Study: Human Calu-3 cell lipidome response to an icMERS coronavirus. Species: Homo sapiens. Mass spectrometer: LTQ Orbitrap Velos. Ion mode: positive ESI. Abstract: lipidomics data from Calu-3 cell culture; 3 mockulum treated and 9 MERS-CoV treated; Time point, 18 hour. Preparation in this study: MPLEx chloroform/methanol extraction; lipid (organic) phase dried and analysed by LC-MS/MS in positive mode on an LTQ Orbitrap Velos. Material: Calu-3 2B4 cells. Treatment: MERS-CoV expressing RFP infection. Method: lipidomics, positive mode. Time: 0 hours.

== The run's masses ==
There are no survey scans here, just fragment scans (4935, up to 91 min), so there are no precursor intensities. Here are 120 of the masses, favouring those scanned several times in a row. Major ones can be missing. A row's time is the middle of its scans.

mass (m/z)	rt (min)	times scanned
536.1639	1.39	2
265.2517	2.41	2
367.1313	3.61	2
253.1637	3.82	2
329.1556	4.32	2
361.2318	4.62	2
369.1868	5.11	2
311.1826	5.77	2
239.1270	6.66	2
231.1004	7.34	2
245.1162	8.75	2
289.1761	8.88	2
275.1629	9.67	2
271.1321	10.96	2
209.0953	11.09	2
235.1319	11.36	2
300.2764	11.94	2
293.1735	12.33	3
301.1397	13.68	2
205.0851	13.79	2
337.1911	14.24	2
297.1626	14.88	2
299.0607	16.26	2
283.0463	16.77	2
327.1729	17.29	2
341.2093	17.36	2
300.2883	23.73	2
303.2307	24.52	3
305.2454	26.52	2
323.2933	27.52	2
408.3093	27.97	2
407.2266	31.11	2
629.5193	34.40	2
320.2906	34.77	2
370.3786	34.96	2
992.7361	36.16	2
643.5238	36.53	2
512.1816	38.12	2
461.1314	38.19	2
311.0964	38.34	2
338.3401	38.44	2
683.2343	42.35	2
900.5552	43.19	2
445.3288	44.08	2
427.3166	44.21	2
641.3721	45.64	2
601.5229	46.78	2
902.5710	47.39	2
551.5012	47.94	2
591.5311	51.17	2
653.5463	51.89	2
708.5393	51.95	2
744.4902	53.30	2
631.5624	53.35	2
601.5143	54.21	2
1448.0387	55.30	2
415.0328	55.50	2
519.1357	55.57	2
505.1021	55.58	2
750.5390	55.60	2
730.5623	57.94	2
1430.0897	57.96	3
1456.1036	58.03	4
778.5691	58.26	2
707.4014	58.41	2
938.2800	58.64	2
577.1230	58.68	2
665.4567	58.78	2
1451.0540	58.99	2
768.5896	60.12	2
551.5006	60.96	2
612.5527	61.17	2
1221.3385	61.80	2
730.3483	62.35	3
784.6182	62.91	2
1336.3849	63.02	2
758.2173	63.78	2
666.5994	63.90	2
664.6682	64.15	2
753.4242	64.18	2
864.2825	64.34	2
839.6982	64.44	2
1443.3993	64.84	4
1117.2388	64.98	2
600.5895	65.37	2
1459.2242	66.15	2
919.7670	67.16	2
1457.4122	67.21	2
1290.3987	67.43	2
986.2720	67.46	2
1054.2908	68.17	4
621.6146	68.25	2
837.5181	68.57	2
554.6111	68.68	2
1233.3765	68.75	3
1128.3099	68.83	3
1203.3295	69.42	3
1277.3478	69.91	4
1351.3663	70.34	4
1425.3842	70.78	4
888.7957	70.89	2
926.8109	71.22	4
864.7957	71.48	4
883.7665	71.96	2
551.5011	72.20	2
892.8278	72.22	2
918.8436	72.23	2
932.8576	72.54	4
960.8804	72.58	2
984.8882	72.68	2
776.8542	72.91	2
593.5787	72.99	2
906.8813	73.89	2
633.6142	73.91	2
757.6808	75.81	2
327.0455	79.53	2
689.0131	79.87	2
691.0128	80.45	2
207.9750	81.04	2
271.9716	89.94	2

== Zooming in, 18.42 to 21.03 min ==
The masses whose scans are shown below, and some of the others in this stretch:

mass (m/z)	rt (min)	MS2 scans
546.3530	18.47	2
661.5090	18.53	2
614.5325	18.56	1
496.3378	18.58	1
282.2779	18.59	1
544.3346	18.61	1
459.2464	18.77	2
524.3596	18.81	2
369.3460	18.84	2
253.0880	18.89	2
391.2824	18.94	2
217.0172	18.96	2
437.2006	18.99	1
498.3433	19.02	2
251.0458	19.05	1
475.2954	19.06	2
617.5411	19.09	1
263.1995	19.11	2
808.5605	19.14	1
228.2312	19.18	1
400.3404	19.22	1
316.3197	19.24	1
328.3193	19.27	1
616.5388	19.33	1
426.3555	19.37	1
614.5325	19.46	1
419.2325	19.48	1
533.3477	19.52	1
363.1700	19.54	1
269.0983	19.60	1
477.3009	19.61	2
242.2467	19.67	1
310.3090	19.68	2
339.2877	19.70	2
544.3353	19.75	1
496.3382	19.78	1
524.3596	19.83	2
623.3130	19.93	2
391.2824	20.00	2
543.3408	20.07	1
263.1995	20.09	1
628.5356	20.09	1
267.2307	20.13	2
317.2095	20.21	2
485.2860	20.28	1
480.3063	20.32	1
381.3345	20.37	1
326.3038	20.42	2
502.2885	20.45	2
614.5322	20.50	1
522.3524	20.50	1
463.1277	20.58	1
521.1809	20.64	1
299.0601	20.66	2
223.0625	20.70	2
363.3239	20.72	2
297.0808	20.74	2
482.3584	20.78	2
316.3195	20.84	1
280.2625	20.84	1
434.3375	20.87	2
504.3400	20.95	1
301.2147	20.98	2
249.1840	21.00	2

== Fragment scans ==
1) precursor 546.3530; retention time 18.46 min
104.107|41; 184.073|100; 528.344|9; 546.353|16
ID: [M+H]+ of LPC 20:3, C28H52NO7P (rule-based lipid annotation). The chain is known only by its carbons and double bonds.
Peak formulas, by exact mass:
m/z 546.353 C28H53NO7P+ precursor
m/z 528.344 C28H51NO6P+
m/z 184.073 C5H15NO4P+
m/z 104.107 C5H14NO+

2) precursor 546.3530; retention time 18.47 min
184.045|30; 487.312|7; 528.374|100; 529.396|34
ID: Composition C28H53NO7P+; not identified further. This scan alone may not settle the call. Much of the strong signal is not assigned to this ion.

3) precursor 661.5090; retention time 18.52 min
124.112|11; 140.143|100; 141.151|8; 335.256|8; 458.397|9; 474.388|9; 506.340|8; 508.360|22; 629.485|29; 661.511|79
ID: Mass differences fit CH4O to 629.485. Fragments with one fitting formula: 140.143 C9H18N+, 124.112 C8H14N+. Formula: undetermined. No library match.

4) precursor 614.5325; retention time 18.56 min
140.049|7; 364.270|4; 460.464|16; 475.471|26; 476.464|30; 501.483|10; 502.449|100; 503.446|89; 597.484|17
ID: Likely inorganic or metal-containing ion. This scan alone may not settle the call.

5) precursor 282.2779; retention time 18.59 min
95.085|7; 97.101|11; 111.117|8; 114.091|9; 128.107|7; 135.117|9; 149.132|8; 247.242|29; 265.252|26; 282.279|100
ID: [M+H]+ of FA 18:1 amide, C18H35NO; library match, given at the level the spectrum supports. The chain is known only by its carbons and double bonds.
Peak formulas, by exact mass:
m/z 282.279 C18H36NO+ precursor
m/z 265.252 C18H33O+
m/z 247.242 C18H31+
m/z 149.132 C11H17+
m/z 135.117 C10H15+
m/z 128.107 C7H14NO+
m/z 114.091 C6H12NO+
m/z 111.117 C8H15+
m/z 97.101 C7H13+
m/z 95.085 C7H11+

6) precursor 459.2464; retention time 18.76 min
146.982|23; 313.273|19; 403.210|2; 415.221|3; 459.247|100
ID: Tentatively C=COP(=O)(O)OCC(O)COC(=O)CCCCCCCCCCCCCCC or a related isomer (C21H41O7P, [M+Na]+). Class: Glycerophospholipids.
Structure candidates for C21H41O7P [M+Na]+, most likely first:
C=COP(=O)(O)OCC(O)COC(=O)CCCCCCCCCCCCCCC 25%
CCCCCCCCCCCCCCCC(=O)OCC(O)COP1(=O)OCCO1 (in silico) 10%
not listed 65%
Peak formulas, by exact mass:
m/z 459.247 C21H41NaO7P+ precursor
m/z 415.221 C19H37NaO6P+
m/z 313.273 C19H37O3+
m/z 146.982 C2H5NaO4P+

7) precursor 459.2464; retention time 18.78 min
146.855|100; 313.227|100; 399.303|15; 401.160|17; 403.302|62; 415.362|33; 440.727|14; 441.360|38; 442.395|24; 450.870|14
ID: Tentative composition C21H41NaO7P+. This scan alone may not settle the call.

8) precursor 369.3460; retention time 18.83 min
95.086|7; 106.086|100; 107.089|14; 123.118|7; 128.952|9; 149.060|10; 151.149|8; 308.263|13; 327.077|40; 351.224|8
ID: Fragments with one fitting formula: 106.086 C4H12NO2+, 95.086 C7H11+. Formula: undetermined. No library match.

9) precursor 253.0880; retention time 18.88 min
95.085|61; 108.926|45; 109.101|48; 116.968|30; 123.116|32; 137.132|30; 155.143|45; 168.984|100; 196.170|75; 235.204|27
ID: Fragments with one fitting formula: 123.116 C9H15+, 109.101 C8H13+, 95.085 C7H11+. Formula: undetermined. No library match.

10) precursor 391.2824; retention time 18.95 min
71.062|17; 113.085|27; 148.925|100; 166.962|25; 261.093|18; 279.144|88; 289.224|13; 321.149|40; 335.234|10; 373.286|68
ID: Tentative composition C24H39O4+. This scan alone may not settle the call. Much of the strong signal is not assigned to this ion.

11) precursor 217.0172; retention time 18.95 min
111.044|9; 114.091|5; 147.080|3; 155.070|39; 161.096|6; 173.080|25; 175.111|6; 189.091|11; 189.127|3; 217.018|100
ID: Formula: undetermined. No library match.

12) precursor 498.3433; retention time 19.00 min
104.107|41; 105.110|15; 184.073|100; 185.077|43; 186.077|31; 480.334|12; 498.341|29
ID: Tentative composition C24H51NO7P+. What was isolated is the M+2 isotope of that ion.

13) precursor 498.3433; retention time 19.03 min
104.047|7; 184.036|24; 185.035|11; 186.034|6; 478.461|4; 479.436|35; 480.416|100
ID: Tentative composition C24H51NO7P+. What was isolated is the M+2 isotope of that ion.

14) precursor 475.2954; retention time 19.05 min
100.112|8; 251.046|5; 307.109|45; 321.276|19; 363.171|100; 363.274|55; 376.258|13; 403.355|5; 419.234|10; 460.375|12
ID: Likely formula C28H43O4P ([M+H]+, ion C28H44O4P+). Class: Organic phosphoric acids and derivatives.
Structure candidates for C28H43O4P [M+H]+, most likely first:
bis(2,4-ditert-butylphenyl) hydrogen phosphate, CC(C)(C)c1ccc(OP(=O)(O)Oc2ccc(C(C)(C)C)cc2C(C)(C)C)c(C(C)(C)C)c1 33%
not listed 67%
Peak formulas, by exact mass:
m/z 419.234 C24H36O4P+
m/z 363.171 C20H28O4P+
m/z 307.109 C16H20O4P+
m/z 251.046 C12H12O4P+

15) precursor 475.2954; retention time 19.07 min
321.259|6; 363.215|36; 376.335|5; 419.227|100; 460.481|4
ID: Composition C28H44O4P+; not identified further. This scan alone may not settle the call. Much of the strong signal is not assigned to this ion.

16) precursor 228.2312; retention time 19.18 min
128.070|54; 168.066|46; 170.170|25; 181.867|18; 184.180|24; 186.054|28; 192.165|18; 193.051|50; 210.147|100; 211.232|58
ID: Tentative composition C14H30NO+. Much of the strong signal is not assigned to this ion.

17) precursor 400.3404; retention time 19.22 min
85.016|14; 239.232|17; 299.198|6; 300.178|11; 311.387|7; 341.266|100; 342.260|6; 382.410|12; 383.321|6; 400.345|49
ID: Composition C23H46NO4+; not identified further.

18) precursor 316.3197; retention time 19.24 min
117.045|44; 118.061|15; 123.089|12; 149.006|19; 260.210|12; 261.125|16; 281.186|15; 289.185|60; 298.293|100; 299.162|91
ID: Tentative composition C19H42NO2+. Much of the strong signal is not assigned to this ion.

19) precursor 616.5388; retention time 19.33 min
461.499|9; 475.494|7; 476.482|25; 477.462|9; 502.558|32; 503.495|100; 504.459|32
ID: Likely inorganic or metal-containing ion. This scan alone may not settle the call.

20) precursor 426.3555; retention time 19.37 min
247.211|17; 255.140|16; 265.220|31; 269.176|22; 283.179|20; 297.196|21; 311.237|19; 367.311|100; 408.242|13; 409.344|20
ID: Tentative composition C25H48NO4+. This scan alone may not settle the call.

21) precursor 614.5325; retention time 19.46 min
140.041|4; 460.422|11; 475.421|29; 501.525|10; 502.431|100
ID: Tentative composition C36H72NO6+. This scan alone may not settle the call. Much of the strong signal is not assigned to this ion.

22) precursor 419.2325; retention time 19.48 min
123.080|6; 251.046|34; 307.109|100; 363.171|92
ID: Tentatively CC(C)(C)c1ccc(OP(=O)(O)Oc2ccccc2C(C)(C)C)c(C(C)(C)C)c1 or a related isomer (C24H35O4P, [M+H]+). Class: Organic phosphoric acids and derivatives.
Structure candidates for C24H35O4P [M+H]+, most likely first:
CC(C)(C)c1ccc(OP(=O)(O)Oc2ccccc2C(C)(C)C)c(C(C)(C)C)c1 13%
CC(C)(C)c1ccc(OP(=O)(O)Oc2ccc(C(C)(C)C)cc2C(C)(C)C)cc1 (in silico) 5%
not listed 82%
Peak formulas, by exact mass:
m/z 363.171 C20H28O4P+
m/z 307.109 C16H20O4P+
m/z 251.046 C12H12O4P+
m/z 123.080 C8H11O+

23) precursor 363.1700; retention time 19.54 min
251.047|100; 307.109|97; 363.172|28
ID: Likely formula C20H27O4P ([M+H]+, ion C20H28O4P+). Class: Organic phosphoric acids and derivatives.
Structure candidates for C20H27O4P [M+H]+, most likely first:
bis(4-tert-butylphenyl) hydrogen phosphate, CC(C)(C)c1ccc(OP(=O)(O)Oc2ccc(C(C)(C)C)cc2)cc1 28%
bis(2-tert-butylphenyl) hydrogen phosphate, CC(C)(C)c1ccccc1OP(=O)(O)Oc1ccccc1C(C)(C)C 8%
not listed 64%
Peak formulas, by exact mass:
m/z 363.172 C20H28O4P+ precursor
m/z 307.109 C16H20O4P+
m/z 251.047 C12H12O4P+

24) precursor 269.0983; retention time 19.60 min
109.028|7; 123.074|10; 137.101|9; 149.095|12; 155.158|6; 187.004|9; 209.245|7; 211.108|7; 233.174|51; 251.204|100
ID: Tentative composition C17H17OS+. This scan alone may not settle the call. Much of the strong signal is not assigned to this ion.

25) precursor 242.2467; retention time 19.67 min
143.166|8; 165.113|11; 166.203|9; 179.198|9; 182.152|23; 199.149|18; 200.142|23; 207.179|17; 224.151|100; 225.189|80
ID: Tentative composition C15H32NO+. This scan alone may not settle the call. Much of the strong signal is not assigned to this ion.

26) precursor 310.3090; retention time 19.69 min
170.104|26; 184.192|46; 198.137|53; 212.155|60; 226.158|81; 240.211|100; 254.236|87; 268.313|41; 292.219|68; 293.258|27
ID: Tentative composition C20H40NO+. Much of the strong signal is not assigned to this ion.

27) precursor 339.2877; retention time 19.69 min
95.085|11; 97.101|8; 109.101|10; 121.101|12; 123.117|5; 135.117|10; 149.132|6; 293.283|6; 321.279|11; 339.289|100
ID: Composition C21H39O3+; not identified further.
Peak formulas, by exact mass:
m/z 339.289 C21H39O3+ precursor
m/z 321.279 C21H37O2+
m/z 293.283 C20H37O+
m/z 149.132 C11H17+
m/z 135.117 C10H15+
m/z 123.117 C9H15+
m/z 121.101 C9H13+
m/z 109.101 C8H13+
m/z 97.101 C7H13+
m/z 95.085 C7H11+

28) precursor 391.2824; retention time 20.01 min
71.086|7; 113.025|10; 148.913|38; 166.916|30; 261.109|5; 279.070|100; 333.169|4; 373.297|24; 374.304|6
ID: Tentative composition C24H39O4+. Much of the strong signal is not assigned to this ion.

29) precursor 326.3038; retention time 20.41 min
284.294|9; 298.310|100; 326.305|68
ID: Composition C20H40NO2+; not identified further.
Peak formulas, by exact mass:
m/z 326.305 C20H40NO2+ precursor
m/z 298.310 C19H40NO+
m/z 284.294 C18H38NO+

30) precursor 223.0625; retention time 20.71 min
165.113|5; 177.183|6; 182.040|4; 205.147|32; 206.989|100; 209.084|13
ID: Likely siloxane background ion. This scan alone may not settle the call.

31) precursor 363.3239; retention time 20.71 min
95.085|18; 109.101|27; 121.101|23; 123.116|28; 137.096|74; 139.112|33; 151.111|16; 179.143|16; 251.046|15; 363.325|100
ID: Tentative composition C24H43O2+.
Peak formulas, by exact mass:
m/z 363.325 C24H43O2+ precursor
m/z 179.143 C12H19O+
m/z 151.111 C10H15O+
m/z 139.112 C9H15O+
m/z 137.096 C9H13O+
m/z 123.116 C9H15+
m/z 121.101 C9H13+
m/z 109.101 C8H13+
m/z 95.085 C7H11+

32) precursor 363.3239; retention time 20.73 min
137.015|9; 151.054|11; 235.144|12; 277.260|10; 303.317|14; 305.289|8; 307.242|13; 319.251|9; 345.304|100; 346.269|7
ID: Tentative composition C24H43O2+. This scan alone may not settle the call. Much of the strong signal is not assigned to this ion.

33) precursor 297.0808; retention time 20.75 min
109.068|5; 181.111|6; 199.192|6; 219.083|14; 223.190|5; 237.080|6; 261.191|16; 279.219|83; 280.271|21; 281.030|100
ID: Likely siloxane background ion. This scan alone may not settle the call.

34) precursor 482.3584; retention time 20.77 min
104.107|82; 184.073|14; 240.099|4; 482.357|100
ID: Lipid LPC O-16:0 (C24H52NO6P, [M+H]+), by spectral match. The spectrum gives chain length, not branching or attachment site.
Peak formulas, by exact mass:
m/z 482.357 C24H53NO6P+ precursor
m/z 240.099 C8H19NO5P+
m/z 184.073 C5H15NO4P+
m/z 104.107 C5H14NO+

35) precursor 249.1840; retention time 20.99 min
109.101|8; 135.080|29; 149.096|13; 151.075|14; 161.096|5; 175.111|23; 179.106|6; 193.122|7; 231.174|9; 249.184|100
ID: Likely formula C16H24O2 ([M+H]+, ion C16H25O2+).
Peak formulas, by exact mass:
m/z 249.184 C16H25O2+ precursor
m/z 231.174 C16H23O+
m/z 193.122 C12H17O2+
m/z 179.106 C11H15O2+
m/z 175.111 C12H15O+
m/z 161.096 C11H13O+
m/z 151.075 C9H11O2+
m/z 149.096 C10H13O+
m/z 135.080 C9H11O+
m/z 109.101 C8H13+

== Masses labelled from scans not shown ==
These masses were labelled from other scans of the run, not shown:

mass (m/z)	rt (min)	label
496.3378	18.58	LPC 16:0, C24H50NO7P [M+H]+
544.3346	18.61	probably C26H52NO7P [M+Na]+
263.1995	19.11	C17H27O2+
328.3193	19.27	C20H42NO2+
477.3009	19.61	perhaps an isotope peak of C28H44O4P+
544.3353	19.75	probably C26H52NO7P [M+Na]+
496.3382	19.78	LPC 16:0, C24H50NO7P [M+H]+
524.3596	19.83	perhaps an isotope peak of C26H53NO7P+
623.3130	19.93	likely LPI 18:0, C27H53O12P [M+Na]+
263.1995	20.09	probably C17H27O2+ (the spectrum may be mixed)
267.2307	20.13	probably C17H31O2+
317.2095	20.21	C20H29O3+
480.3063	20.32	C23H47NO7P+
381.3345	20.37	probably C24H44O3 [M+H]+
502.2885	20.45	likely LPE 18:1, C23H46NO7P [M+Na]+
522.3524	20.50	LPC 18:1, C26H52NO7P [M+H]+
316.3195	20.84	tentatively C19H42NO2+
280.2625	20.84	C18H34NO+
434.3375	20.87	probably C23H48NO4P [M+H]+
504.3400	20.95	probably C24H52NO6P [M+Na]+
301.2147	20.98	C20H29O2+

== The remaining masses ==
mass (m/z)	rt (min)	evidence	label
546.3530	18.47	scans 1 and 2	LPC 20:3, C28H52NO7P [M+H]+
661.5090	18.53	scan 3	not assigned
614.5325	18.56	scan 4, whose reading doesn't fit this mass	not assigned
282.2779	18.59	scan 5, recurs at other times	putatively FA 18:1 amide, C18H35NO [M+H]+, usually a lab contaminant (perhaps background, or a peak's tail)
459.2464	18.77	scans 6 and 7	tentatively C=COP(=O)(O)OCC(O)COC(=O)CCCCCCCCCCCCCCC or an isomer, C21H41O7P [M+Na]+
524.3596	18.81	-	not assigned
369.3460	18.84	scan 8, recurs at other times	not assigned (perhaps background, or a peak's tail)
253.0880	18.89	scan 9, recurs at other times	not assigned (perhaps background, or a peak's tail)
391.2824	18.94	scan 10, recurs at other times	tentatively C24H39O4+ (the spectrum may be mixed) (perhaps background, or a peak's tail)
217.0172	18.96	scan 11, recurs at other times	not assigned (perhaps background, or a peak's tail)
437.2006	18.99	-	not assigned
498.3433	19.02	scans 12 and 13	perhaps an isotope peak of C24H51NO7P+
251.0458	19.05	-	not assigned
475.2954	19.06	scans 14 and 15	probably C28H43O4P [M+H]+
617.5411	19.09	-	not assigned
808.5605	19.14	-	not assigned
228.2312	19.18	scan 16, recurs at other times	tentatively C14H30NO+ (the spectrum may be mixed) (perhaps background, or a peak's tail)
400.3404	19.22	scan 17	probably C23H46NO4+
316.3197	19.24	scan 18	tentatively C19H42NO2+ (the spectrum may be mixed)
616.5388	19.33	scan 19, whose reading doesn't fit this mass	not assigned
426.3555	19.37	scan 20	tentatively C25H48NO4+
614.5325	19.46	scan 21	tentatively C36H72NO6+ (the spectrum may be mixed)
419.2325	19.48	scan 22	tentatively CC(C)(C)c1ccc(OP(=O)(O)Oc2ccccc2C(C)(C)C)c(C(C)(C)C)c1 or an isomer, C24H35O4P [M+H]+, usually a lab contaminant
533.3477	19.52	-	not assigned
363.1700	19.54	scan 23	probably C20H27O4P [M+H]+
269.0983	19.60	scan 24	tentatively C17H17OS+ (the spectrum may be mixed)
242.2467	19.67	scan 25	tentatively C15H32NO+ (the spectrum may be mixed)
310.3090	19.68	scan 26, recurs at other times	tentatively C20H40NO+ (the spectrum may be mixed) (perhaps background, or a peak's tail)
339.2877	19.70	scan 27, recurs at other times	C21H39O3+ (perhaps background, or a peak's tail)
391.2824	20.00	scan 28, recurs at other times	tentatively C24H39O4+ (the spectrum may be mixed) (perhaps background, or a peak's tail)
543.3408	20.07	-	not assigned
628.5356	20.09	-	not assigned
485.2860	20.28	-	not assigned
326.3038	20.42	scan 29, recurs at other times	C20H40NO2+ (perhaps background, or a peak's tail)
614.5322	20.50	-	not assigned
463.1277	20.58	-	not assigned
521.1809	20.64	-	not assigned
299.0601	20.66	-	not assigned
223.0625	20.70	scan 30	probably a siloxane background ion
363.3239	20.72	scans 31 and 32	tentatively C24H43O2+
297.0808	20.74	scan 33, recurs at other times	probably a siloxane background ion (perhaps background, or a peak's tail)
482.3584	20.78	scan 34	putatively LPC O-16:0, C24H52NO6P [M+H]+
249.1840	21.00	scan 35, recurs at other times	probably C16H24O2 [M+H]+ (perhaps background, or a peak's tail)